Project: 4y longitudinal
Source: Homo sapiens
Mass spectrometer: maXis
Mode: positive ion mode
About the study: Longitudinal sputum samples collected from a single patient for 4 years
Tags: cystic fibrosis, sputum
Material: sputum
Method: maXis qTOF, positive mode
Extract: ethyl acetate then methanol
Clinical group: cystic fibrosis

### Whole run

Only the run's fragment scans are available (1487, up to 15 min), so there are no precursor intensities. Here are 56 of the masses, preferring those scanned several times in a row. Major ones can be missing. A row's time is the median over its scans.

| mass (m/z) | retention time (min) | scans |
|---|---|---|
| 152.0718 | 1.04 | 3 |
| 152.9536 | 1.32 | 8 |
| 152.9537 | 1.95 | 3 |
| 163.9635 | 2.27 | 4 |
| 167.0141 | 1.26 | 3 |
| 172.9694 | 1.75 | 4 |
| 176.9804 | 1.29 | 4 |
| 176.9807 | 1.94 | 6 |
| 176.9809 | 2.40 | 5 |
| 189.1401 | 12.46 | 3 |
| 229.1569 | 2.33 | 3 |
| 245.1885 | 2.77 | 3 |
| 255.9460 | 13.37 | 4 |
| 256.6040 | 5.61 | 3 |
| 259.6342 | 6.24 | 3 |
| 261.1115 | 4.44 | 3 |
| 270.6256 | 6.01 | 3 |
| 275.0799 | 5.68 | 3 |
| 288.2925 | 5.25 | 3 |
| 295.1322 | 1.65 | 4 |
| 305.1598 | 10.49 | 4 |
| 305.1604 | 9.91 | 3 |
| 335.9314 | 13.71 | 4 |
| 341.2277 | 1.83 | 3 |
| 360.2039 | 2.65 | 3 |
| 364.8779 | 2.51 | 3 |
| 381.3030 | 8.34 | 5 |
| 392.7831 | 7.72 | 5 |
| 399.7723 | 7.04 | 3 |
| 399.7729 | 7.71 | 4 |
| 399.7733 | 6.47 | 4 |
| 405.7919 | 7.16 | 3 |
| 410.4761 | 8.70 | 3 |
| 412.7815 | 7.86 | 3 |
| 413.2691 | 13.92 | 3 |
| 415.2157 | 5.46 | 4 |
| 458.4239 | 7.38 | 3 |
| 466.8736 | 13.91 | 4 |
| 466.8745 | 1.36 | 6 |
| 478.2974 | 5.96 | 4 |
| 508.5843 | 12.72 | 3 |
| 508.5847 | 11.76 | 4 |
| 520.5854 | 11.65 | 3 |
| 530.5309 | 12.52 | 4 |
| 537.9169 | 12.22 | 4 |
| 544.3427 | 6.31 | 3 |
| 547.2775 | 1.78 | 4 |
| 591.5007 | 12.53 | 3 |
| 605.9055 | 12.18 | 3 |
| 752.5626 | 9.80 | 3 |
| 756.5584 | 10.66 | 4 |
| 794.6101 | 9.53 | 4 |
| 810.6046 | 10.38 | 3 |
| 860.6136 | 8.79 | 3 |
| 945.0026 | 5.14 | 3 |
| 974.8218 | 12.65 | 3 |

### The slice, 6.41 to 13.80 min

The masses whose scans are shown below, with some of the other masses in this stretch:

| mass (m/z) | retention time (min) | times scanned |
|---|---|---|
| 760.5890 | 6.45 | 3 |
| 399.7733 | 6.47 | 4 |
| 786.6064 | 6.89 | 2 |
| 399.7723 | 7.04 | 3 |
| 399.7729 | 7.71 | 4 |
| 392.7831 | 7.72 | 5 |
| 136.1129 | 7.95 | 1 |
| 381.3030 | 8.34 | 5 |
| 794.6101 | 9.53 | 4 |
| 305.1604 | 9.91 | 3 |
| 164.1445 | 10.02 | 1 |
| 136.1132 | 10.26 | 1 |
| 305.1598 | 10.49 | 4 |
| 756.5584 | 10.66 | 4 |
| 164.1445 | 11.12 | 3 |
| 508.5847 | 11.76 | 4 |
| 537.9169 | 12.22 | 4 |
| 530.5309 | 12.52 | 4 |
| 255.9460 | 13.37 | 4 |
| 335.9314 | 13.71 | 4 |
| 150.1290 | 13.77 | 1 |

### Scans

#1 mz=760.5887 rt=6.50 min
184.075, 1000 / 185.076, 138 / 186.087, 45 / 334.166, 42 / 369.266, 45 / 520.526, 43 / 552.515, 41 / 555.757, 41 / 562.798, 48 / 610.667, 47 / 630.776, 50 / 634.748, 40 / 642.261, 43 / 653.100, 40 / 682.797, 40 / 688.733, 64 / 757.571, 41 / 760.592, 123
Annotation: [M+H]+ of PC 34:1, C42H82NO8P.

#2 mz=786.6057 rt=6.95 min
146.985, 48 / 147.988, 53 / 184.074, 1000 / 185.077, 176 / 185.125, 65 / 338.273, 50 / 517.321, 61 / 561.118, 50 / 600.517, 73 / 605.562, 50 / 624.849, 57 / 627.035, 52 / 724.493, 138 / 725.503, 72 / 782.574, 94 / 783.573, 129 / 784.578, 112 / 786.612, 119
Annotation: The ion is C44H85NO8P+. Likely class: Glycerophospholipids.

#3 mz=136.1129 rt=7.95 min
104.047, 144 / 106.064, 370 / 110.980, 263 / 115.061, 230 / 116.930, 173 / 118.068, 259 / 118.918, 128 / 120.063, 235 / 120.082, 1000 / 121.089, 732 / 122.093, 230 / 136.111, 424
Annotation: The ion is C9H14N+.

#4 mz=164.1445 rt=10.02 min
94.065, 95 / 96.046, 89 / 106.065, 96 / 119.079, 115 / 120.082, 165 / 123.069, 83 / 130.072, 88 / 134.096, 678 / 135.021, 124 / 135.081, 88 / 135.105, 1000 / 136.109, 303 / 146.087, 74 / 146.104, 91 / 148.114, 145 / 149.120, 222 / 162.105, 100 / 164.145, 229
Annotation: C11H18N+; most likely C11H17N as [M+H]+. No structure assigned. Likely class: Pyridines and derivatives.

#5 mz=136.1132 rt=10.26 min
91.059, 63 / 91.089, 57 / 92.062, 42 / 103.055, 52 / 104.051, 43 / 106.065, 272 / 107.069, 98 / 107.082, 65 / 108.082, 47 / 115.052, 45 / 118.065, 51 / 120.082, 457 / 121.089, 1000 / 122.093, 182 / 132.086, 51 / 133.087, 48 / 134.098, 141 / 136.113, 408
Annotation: The ion is C9H14N+. Likely class: Pyridines and derivatives.

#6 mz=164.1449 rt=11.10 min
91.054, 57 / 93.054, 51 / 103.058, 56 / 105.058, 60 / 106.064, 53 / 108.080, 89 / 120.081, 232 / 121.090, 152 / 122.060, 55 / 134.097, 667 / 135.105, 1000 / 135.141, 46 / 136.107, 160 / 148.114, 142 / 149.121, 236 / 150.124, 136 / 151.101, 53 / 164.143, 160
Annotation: C11H18N+; most likely C11H17N as [M+H]+. No structure assigned. Likely class: Pyridines and derivatives.

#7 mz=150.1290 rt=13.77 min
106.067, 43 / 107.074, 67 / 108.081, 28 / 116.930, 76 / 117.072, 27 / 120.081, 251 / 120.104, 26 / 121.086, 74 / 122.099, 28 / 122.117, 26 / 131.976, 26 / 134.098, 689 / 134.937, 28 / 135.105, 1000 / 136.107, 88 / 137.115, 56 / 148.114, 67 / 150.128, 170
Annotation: The ion is C10H16N+. Likely class: Pyridines and derivatives.

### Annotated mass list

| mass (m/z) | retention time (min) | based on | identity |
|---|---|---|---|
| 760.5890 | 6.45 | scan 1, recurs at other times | PC 34:1, C42H82NO8P [M+H]+ (perhaps background, or a peak's tail) |
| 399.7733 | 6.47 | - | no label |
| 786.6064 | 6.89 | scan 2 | C44H85NO8P+ |
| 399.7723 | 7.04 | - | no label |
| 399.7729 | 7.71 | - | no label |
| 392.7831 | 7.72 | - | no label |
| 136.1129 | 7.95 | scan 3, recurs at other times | C9H14N+ (perhaps background, or a peak's tail) |
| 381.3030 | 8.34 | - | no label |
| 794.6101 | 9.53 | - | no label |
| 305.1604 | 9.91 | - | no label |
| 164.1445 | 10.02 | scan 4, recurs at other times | probably C11H17N [M+H]+ (perhaps background, or a peak's tail) |
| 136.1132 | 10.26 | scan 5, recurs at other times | C9H14N+ (perhaps background, or a peak's tail) |
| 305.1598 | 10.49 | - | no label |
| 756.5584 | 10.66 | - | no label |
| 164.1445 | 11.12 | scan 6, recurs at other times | probably C11H17N [M+H]+ (perhaps background, or a peak's tail) |
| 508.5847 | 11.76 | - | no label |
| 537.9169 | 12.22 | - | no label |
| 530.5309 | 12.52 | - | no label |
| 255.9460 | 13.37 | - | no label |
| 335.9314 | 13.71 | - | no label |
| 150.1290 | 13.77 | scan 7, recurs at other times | C10H16N+ (perhaps background, or a peak's tail) |